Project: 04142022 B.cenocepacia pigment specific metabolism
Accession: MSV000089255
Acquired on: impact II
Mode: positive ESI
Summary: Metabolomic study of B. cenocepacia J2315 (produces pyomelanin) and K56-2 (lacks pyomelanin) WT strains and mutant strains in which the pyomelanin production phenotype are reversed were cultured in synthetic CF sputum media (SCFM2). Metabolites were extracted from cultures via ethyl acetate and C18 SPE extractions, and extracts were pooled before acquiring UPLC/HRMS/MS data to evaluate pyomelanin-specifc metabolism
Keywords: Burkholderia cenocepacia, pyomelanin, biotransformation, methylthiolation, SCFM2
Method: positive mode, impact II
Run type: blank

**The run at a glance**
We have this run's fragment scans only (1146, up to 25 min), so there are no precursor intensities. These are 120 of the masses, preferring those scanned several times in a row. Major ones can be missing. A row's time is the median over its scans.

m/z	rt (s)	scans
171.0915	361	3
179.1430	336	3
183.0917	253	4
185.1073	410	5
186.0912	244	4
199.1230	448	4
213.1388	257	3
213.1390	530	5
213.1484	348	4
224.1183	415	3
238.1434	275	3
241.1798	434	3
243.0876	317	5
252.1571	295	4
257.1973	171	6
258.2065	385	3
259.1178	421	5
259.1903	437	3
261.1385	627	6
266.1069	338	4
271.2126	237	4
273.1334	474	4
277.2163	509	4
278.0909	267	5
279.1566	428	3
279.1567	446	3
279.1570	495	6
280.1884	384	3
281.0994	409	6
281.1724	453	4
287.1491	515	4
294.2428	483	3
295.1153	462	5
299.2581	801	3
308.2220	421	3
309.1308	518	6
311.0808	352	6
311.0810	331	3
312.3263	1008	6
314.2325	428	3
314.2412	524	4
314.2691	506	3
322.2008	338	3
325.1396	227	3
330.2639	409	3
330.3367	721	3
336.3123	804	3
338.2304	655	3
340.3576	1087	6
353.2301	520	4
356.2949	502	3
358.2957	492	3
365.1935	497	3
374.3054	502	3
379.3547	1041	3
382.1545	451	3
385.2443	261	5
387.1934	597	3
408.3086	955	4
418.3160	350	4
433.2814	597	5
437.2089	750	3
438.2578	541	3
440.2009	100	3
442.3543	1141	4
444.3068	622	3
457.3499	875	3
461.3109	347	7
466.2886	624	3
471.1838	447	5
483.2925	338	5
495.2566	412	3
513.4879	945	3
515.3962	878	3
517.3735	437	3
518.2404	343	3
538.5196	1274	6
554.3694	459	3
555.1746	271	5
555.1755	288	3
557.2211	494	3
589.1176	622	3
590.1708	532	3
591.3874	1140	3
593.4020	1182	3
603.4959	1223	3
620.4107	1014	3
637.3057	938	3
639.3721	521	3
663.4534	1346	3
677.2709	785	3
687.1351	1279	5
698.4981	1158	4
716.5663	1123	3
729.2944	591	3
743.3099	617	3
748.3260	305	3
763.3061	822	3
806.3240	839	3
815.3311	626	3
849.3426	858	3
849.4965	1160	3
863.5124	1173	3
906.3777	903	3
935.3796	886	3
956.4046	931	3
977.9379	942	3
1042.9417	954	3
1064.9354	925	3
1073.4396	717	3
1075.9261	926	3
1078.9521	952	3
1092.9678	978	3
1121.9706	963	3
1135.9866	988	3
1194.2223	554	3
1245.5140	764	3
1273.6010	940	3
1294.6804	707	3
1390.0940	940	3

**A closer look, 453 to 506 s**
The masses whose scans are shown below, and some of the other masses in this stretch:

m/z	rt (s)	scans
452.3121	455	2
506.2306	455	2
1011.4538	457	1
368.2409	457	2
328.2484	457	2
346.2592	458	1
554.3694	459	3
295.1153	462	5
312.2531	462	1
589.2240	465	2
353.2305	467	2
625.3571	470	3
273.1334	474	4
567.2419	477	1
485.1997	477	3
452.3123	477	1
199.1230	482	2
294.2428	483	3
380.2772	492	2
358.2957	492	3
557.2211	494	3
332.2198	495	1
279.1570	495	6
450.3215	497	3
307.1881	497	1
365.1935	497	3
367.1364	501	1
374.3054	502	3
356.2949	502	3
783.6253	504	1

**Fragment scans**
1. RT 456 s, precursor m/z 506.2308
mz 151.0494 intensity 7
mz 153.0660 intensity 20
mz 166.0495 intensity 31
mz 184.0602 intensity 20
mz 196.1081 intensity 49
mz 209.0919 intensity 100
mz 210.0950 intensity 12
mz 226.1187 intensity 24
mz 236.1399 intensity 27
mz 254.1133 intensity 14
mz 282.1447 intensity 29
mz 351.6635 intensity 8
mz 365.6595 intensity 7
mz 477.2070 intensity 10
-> By mass alone: 153.0660 C7H9N2O2+. No confident formula. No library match.

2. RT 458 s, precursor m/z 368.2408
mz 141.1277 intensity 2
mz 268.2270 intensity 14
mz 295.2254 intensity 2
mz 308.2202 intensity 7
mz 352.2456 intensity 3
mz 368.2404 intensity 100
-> Best ion formula, uncertain: C18H35NNaO5+.
Annotated peaks:
  141.1277 = C9H17O+
  268.2270 = C16H30NO2+
  295.2254 = C18H31O3+
  308.2202 = C16H31NNaO3+ loss of C2H4O2
  368.2404 = precursor

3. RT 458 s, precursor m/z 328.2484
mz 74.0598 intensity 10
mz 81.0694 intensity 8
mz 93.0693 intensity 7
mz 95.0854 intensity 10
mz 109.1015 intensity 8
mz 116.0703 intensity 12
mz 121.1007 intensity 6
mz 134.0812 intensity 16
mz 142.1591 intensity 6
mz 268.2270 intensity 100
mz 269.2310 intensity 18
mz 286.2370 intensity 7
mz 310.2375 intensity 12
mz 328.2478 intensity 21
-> Ion formula C18H34NO4+; adduct and structure open.
Annotated peaks:
  74.0598 = C3H8NO+
  81.0694 = C6H9+
  93.0693 = C7H9+
  95.0854 = C7H11+
  109.1015 = C8H13+
  116.0703 = C5H10NO2+
  121.1007 = C9H13+
  134.0812 = C5H12NO3+
  142.1591 = C9H20N+
  268.2270 = C16H30NO2+ loss of C2H4O2
  286.2370 = C16H32NO3+ loss of C2H2O
  310.2375 = C18H32NO3+ loss of H2O
  328.2478 = precursor

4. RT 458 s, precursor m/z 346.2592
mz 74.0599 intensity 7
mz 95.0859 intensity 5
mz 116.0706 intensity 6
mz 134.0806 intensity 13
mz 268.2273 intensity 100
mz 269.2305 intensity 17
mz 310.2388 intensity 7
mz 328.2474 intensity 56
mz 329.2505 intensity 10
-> Ion C18H36NO5+, likely [M+H]+ of C18H35NO5; structure open.
Annotated peaks:
  74.0599 = C3H8NO+
  95.0859 = C7H11+
  116.0706 = C5H10NO2+
  134.0806 = C5H12NO3+
  268.2273 = C16H30NO2+ loss of C2H6O3
  328.2474 = C18H34NO4+ loss of H2O

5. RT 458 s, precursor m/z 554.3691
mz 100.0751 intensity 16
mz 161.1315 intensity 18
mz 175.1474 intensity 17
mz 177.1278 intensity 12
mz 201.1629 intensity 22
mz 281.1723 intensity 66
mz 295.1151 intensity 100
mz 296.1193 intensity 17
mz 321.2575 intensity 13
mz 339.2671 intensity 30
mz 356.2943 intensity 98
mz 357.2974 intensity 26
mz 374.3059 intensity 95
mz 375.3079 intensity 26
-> Ion C30H52NO8+, likely [M+H]+ of C30H51NO8; structure open.

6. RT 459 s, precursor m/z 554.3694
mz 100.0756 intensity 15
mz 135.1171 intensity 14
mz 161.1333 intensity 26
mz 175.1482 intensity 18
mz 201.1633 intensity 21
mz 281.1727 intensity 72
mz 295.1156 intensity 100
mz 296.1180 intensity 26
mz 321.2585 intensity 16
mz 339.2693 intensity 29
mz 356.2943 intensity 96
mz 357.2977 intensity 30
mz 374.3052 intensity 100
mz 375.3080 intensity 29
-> Ion C30H52NO8+, likely [M+H]+ of C30H51NO8; structure open.

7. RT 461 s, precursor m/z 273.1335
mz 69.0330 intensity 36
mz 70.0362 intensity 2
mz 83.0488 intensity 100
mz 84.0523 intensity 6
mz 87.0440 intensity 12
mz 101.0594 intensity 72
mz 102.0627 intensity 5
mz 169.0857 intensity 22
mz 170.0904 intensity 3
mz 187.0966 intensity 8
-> Ion C13H21O6+, likely [M+H]+ of C13H20O6; structure open.
Annotated peaks:
  69.0330 = C4H5O+
  83.0488 = C5H7O+
  87.0440 = C4H7O2+
  101.0594 = C5H9O2+
  169.0857 = C9H13O3+
  187.0966 = C9H15O4+ loss of C4H6O2
Candidates for C13H20O6 [M+H]+, with the chance of each:
  CC1CCC(=O)OC(C)CC(=O)OC(C)CC(=O)O1 (in silico) 0.15
  CC1CC(=O)OC(CCCC2OC(=O)CC(C)O2)O1 0.11
  CCC1CC(=O)OC(C)CC(=O)OC(C)CC(=O)O1 0.05
  C=C(C)C(=O)OCC(CO)(CO)COC(=O)C(=C)C 0.04
  something else 0.65

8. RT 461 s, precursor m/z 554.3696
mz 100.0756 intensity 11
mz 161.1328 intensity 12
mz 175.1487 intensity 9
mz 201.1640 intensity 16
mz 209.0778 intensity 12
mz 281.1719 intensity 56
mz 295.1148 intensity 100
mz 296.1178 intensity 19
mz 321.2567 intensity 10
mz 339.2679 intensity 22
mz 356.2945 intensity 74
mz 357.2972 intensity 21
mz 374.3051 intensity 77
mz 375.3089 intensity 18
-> Ion C30H52NO8+, likely [M+H]+ of C30H51NO8; structure open.

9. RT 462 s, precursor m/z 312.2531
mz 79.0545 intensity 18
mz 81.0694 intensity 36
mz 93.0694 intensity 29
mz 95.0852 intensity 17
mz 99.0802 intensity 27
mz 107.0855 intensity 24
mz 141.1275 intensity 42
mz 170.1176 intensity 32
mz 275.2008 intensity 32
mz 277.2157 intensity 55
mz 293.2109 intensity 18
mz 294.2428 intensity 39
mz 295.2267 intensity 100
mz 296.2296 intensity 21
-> Ion formula C18H34NO3+; adduct and structure open.
Annotated peaks:
  79.0545 = C6H7+
  81.0694 = C6H9+
  93.0694 = C7H9+
  95.0852 = C7H11+
  99.0802 = C6H11O+
  107.0855 = C8H11+
  141.1275 = C9H17O+
  170.1176 = C9H16NO2+
  277.2157 = C18H29O2+ loss of H2O + NH3
  294.2428 = C18H32NO2+ loss of H2O
  295.2267 = C18H31O3+ loss of NH3

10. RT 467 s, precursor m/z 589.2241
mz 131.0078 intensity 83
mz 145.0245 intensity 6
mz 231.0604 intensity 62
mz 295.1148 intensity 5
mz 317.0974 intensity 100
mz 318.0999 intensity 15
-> Candidate ion formulas, none certain: C33H32F3N4OS+, score 0.17. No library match.

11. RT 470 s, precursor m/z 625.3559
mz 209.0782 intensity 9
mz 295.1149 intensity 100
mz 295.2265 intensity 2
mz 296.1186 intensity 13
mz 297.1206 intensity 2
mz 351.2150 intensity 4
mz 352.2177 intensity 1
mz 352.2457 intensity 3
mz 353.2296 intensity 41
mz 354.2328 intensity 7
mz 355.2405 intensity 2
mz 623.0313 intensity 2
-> No confident formula. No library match.

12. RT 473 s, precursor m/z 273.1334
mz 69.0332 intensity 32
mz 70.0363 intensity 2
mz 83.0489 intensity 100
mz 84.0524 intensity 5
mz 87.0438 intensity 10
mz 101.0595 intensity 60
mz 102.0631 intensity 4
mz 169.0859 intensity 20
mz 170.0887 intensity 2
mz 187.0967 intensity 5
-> Ion C13H21O6+, likely [M+H]+ of C13H20O6; structure open.
Annotated peaks:
  69.0332 = C4H5O+
  83.0489 = C5H7O+
  87.0438 = C4H7O2+
  101.0595 = C5H9O2+
  169.0859 = C9H13O3+
  187.0967 = C9H15O4+ loss of C4H6O2
Candidates for C13H20O6 [M+H]+, with the chance of each:
  CC1CCC(=O)OC(C)CC(=O)OC(C)CC(=O)O1 (in silico) 0.15
  CC1CC(=O)OC(CCCC2OC(=O)CC(C)O2)O1 0.11
  CCC1CC(=O)OC(C)CC(=O)OC(C)CC(=O)O1 0.05
  C=C(C)C(=O)OCC(CO)(CO)COC(=O)C(=C)C 0.04
  something else 0.65

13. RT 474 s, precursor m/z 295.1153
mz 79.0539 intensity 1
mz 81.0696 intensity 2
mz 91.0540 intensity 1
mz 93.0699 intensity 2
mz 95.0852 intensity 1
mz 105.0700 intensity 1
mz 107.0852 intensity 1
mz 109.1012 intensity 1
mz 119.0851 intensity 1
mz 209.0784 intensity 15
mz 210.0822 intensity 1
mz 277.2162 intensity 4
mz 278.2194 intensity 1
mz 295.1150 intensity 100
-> Ion C13H20NaO6+, likely [M+Na]+ of C13H20O6; structure open.
Annotated peaks:
  79.0539 = C6H7+
  81.0696 = C6H9+
  91.0540 = C7H7+
  93.0699 = C7H9+
  95.0852 = C7H11+
  105.0700 = C8H9+
  107.0852 = C8H11+
  109.1012 = C8H13+
  119.0851 = C9H11+
  209.0784 = C9H14NaO4+ loss of C4H6O2
  295.1150 = precursor

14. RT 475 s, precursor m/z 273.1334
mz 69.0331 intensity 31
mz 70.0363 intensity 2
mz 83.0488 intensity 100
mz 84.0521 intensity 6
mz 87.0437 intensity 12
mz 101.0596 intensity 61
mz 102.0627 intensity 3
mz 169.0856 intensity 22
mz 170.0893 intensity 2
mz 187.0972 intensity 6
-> Ion C13H21O6+, likely [M+H]+ of C13H20O6; structure open.
Annotated peaks:
  69.0331 = C4H5O+
  83.0488 = C5H7O+
  87.0437 = C4H7O2+
  101.0596 = C5H9O2+
  169.0856 = C9H13O3+
Candidates for C13H20O6 [M+H]+, with the chance of each:
  CC1CCC(=O)OC(C)CC(=O)OC(C)CC(=O)O1 (in silico) 0.15
  CC1CC(=O)OC(CCCC2OC(=O)CC(C)O2)O1 0.11
  CCC1CC(=O)OC(C)CC(=O)OC(C)CC(=O)O1 0.05
  C=C(C)C(=O)OCC(CO)(CO)COC(=O)C(=C)C 0.04
  something else 0.65

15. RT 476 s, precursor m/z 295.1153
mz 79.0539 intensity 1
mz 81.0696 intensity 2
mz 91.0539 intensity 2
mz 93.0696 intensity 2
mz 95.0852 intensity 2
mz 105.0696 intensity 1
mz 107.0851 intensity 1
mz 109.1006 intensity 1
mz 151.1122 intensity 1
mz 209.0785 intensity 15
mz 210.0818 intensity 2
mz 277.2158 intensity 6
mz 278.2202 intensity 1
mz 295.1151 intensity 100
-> Ion C13H20NaO6+, likely [M+Na]+ of C13H20O6; structure open.
Annotated peaks:
  79.0539 = C6H7+
  81.0696 = C6H9+
  91.0539 = C7H7+
  93.0696 = C7H9+
  95.0852 = C7H11+
  105.0696 = C8H9+
  107.0851 = C8H11+
  109.1006 = C8H13+
  151.1122 = C10H15O+
  209.0785 = C9H14NaO4+ loss of C4H6O2
  295.1151 = precursor

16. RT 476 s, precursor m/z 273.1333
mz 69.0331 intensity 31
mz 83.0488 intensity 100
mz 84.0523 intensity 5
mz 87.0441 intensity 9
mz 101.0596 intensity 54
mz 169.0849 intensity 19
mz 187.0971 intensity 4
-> Ion C13H21O6+, likely [M+H]+ of C13H20O6; structure open.
Annotated peaks:
  69.0331 = C4H5O+
  83.0488 = C5H7O+
  87.0441 = C4H7O2+
  101.0596 = C5H9O2+
  169.0849 = C9H13O3+
  187.0971 = C9H15O4+ loss of C4H6O2
Candidates for C13H20O6 [M+H]+, with the chance of each:
  CC1CCC(=O)OC(C)CC(=O)OC(C)CC(=O)O1 (in silico) 0.15
  CC1CC(=O)OC(CCCC2OC(=O)CC(C)O2)O1 0.11
  CCC1CC(=O)OC(C)CC(=O)OC(C)CC(=O)O1 0.05
  C=C(C)C(=O)OCC(CO)(CO)COC(=O)C(=C)C 0.04
  something else 0.65

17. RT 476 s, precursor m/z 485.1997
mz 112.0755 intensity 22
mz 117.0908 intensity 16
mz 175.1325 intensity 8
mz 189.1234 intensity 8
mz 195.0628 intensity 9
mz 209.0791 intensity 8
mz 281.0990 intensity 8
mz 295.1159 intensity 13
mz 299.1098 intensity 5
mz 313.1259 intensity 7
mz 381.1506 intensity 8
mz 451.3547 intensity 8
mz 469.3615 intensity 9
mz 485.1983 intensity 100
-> By mass alone: 117.0908 C6H13O2+, 112.0755 C6H10NO+. No confident formula. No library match.

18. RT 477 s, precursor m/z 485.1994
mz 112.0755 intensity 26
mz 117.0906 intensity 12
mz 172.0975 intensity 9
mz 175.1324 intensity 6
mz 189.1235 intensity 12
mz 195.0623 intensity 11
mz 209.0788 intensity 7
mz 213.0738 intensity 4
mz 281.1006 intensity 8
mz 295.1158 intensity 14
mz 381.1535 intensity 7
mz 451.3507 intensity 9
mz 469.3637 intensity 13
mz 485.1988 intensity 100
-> By mass alone: 117.0906 C6H13O2+, 112.0755 C6H10NO+. No confident formula. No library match.

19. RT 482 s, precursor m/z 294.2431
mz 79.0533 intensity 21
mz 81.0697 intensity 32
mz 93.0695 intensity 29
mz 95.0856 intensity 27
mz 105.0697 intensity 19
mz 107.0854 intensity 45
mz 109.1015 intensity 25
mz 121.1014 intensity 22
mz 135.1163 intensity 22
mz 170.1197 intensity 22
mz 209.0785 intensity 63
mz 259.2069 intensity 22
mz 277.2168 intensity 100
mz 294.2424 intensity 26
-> Ion formula C18H32NO2+; adduct and structure open.
Annotated peaks:
  79.0533 = C6H7+
  81.0697 = C6H9+
  93.0695 = C7H9+
  95.0856 = C7H11+
  105.0697 = C8H9+
  107.0854 = C8H11+
  109.1015 = C8H13+
  121.1014 = C9H13+
  135.1163 = C10H15+
  277.2168 = C18H29O2+ loss of NH3
  294.2424 = precursor

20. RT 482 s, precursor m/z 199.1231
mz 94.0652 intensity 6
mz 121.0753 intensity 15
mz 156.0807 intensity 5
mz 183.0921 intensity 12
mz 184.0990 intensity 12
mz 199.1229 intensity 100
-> Ion C13H15N2+, likely [M+H]+ of C13H14N2; structure open.
Annotated peaks:
  94.0652 = C6H8N+
  121.0753 = C7H9N2+ loss of C6H6
  156.0807 = C11H10N+ loss of C2H5N
  183.0921 = C12H11N2+ loss of CH4
  184.0990 = C12H12N2+•
  199.1229 = precursor

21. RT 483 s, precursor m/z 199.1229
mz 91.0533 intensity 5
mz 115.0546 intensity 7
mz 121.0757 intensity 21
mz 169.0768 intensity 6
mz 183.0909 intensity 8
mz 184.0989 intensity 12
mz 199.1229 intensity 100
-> Ion C13H15N2+, likely [M+H]+ of C13H14N2; structure open.
Annotated peaks:
  91.0533 = C7H7+
  115.0546 = C9H7+ loss of C4H8N2
  121.0757 = C7H9N2+ loss of C6H6
  183.0909 = C12H11N2+ loss of CH4
  184.0989 = C12H12N2+•
  199.1229 = precursor

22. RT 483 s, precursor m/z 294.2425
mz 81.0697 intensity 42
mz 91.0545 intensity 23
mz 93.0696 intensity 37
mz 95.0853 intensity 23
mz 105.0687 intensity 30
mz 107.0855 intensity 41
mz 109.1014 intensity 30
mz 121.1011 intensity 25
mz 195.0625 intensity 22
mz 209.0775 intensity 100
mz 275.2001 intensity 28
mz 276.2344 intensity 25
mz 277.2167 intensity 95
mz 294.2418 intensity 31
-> Ion formula C18H32NO2+; adduct and structure open.
Annotated peaks:
  81.0697 = C6H9+
  91.0545 = C7H7+
  93.0696 = C7H9+
  95.0853 = C7H11+
  105.0687 = C8H9+
  107.0855 = C8H11+
  109.1014 = C8H13+
  121.1011 = C9H13+
  277.2167 = C18H29O2+ loss of NH3
  294.2418 = precursor

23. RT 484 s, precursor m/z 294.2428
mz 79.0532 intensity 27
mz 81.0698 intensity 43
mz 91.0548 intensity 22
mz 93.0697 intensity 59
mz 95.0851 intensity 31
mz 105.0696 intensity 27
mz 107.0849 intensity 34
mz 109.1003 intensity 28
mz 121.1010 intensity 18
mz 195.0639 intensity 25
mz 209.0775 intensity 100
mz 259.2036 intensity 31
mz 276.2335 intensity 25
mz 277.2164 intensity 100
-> Ion formula C18H32NO2+; adduct and structure open.
Annotated peaks:
  79.0532 = C6H7+
  81.0698 = C6H9+
  91.0548 = C7H7+
  93.0697 = C7H9+
  95.0851 = C7H11+
  105.0696 = C8H9+
  107.0849 = C8H11+
  109.1003 = C8H13+
  121.1010 = C9H13+
  277.2164 = C18H29O2+ loss of NH3

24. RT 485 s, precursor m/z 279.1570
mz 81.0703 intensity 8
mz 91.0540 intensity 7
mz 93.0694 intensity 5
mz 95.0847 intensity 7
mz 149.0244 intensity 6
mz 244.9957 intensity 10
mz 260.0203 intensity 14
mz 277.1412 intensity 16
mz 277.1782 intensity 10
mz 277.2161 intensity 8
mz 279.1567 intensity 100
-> Ion C14H24NaO4+, likely [M+Na]+ of C14H24O4; structure open.

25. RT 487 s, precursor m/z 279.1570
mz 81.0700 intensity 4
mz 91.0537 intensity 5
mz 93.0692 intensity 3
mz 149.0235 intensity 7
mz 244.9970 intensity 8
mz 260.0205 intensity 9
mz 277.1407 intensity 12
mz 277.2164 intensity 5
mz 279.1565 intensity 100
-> Ion C14H24NaO4+, likely [M+Na]+ of C14H24O4; structure open.

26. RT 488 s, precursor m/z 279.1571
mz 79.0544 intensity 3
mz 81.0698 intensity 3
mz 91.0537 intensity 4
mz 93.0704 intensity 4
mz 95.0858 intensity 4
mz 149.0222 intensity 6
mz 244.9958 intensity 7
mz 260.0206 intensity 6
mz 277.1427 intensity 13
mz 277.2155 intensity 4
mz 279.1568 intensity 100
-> Ion C14H24NaO4+, likely [M+Na]+ of C14H24O4; structure open.

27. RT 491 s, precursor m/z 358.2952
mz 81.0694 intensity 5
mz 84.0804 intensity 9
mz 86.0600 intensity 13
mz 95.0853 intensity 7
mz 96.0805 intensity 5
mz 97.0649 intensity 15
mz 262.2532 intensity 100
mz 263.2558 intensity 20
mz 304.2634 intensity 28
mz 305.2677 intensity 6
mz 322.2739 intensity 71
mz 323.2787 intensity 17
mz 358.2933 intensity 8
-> Ion formula C20H40NO4+; adduct and structure open.
Annotated peaks:
  81.0694 = C6H9+
  84.0804 = C5H10N+
  86.0600 = C4H8NO+
  95.0853 = C7H11+
  96.0805 = C6H10N+
  97.0649 = C6H9O+
  262.2532 = C18H32N+
  304.2634 = C20H34NO+ loss of 3 H2O
  322.2739 = C20H36NO2+ loss of 2 H2O
  358.2933 = precursor

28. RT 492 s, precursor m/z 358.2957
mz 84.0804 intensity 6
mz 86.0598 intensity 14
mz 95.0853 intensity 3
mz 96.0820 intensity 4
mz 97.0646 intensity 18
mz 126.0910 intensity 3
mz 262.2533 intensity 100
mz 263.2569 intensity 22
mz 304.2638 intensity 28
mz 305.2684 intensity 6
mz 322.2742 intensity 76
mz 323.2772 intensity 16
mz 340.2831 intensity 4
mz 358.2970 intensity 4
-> Ion formula C20H40NO4+; adduct and structure open.
Annotated peaks:
  84.0804 = C5H10N+
  86.0598 = C4H8NO+
  97.0646 = C6H9O+
  262.2533 = C18H32N+
  304.2638 = C20H34NO+ loss of 3 H2O
  322.2742 = C20H36NO2+ loss of 2 H2O
  340.2831 = C20H38NO3+ loss of H2O
  358.2970 = precursor

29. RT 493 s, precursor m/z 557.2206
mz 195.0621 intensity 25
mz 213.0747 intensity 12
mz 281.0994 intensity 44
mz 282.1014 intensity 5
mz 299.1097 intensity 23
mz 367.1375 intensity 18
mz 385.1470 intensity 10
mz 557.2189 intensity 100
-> [M+Na]+ of C24H38O13, probably CC(O)CC(=O)OC(C)CC(=O)OC(C)CC(=O)OC(C)CC(=O)OC(C)CC(=O)OC(C)CC(=O)O.
Annotated peaks:
  195.0621 = C8H12NaO4+
  213.0747 = C10H13O5+
  281.0994 = C12H18NaO6+
  299.1097 = C12H20NaO7+
  367.1375 = C18H23O8+
  385.1470 = C16H26NaO9+
  557.2189 = precursor
Candidates for C24H38O13 [M+Na]+, with the chance of each:
  CC(O)CC(=O)OC(C)CC(=O)OC(C)CC(=O)OC(C)CC(=O)OC(C)CC(=O)OC(C)CC(=O)O 0.79
  something else 0.21

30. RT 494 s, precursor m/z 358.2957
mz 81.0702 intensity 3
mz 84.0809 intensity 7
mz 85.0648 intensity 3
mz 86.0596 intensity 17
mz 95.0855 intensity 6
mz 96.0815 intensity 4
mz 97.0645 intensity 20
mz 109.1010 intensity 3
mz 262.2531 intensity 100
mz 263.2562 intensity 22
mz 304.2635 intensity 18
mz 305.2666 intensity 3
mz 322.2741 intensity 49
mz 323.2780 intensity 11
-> Ion formula C20H40NO4+; adduct and structure open.
Annotated peaks:
  84.0809 = C5H10N+
  86.0596 = C4H8NO+
  95.0855 = C7H11+
  96.0815 = C6H10N+
  97.0645 = C6H9O+
  262.2531 = C18H32N+
  304.2635 = C20H34NO+ loss of 3 H2O
  322.2741 = C20H36NO2+ loss of 2 H2O

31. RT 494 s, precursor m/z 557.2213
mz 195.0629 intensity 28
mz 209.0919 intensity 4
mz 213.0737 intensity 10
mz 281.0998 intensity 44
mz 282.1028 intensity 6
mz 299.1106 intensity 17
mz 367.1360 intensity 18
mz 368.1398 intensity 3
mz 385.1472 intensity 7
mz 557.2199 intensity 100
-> [M+Na]+ of C24H38O13, probably CC(O)CC(=O)OC(C)CC(=O)OC(C)CC(=O)OC(C)CC(=O)OC(C)CC(=O)OC(C)CC(=O)O.
Annotated peaks:
  195.0629 = C8H12NaO4+
  213.0737 = C8H14NaO5+
  281.0998 = C12H18NaO6+
  299.1106 = C12H20NaO7+
  367.1360 = C16H24NaO8+
  385.1472 = C16H26NaO9+
  557.2199 = precursor
Candidates for C24H38O13 [M+Na]+, with the chance of each:
  CC(O)CC(=O)OC(C)CC(=O)OC(C)CC(=O)OC(C)CC(=O)OC(C)CC(=O)OC(C)CC(=O)O 0.78
  something else 0.22

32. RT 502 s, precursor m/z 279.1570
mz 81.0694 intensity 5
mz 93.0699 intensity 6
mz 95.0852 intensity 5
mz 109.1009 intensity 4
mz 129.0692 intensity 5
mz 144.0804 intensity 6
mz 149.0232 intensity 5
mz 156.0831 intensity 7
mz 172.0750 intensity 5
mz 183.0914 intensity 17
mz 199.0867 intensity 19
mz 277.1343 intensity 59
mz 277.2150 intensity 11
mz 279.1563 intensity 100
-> Ion formula C14H24NaO4+; adduct and structure open. This scan alone may not settle the call.

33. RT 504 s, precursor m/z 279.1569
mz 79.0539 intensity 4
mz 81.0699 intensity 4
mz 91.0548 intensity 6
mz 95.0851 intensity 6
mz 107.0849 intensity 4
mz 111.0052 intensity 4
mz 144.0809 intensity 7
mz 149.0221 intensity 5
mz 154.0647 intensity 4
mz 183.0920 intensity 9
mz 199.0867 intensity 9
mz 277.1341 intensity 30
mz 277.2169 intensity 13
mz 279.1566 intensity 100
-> Best ion formula, uncertain: C14H24NaO4+.

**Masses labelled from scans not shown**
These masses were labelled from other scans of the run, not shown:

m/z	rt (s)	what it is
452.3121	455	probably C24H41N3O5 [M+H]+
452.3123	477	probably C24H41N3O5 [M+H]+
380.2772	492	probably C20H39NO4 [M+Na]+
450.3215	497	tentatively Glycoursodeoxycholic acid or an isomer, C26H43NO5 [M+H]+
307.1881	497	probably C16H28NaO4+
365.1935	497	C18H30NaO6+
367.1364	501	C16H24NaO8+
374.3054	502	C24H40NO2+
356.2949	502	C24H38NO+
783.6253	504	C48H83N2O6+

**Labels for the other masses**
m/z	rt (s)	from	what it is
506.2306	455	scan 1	unknown
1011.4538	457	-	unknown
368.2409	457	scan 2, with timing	probably [M+Na]+ of the molecule that gives 346.2592 (C18H35NO5)
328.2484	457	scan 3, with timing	probably [M+H-H2O]+ of the molecule that gives 346.2592 (C18H35NO5)
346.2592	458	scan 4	probably C18H35NO5 [M+H]+
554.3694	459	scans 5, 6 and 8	probably C30H51NO8 [M+H]+
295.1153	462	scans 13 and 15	probably C13H20O6 [M+Na]+
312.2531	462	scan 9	C18H34NO3+
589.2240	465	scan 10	unknown
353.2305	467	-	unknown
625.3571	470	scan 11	unknown
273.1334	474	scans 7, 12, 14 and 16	probably C13H20O6 [M+H]+
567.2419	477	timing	probably [2M+Na]+ of the molecule that gives 273.1334 (C13H20O6)
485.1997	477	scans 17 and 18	unknown
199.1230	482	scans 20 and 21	probably C13H14N2 [M+H]+
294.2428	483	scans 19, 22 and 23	C18H32NO2+
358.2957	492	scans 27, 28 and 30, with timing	probably [M+H]+ of the molecule that gives 380.2772 (C20H39NO4)
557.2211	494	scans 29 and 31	likely CC(O)CC(=O)OC(C)CC(=O)OC(C)CC(=O)OC(C)CC(=O)OC(C)CC(=O)OC(C)CC(=O)O, C24H38O13 [M+Na]+, usually a lab contaminant
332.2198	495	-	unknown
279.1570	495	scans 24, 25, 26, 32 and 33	probably C14H24O4 [M+Na]+

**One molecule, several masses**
- At 458 s, 3 masses probably come from one molecule, C18H35NO5: 346.2592 [M+H]+, 368.2409 [M+Na]+ and 328.2484 [M+H-H2O]+.
- At 474 s, 2 masses probably come from one molecule, C13H20O6: 273.1334 [M+H]+ and 567.2419 [2M+Na]+.
- At 492 s, 2 masses probably come from one molecule, C20H39NO4: 380.2772 [M+Na]+ and 358.2957 [M+H]+.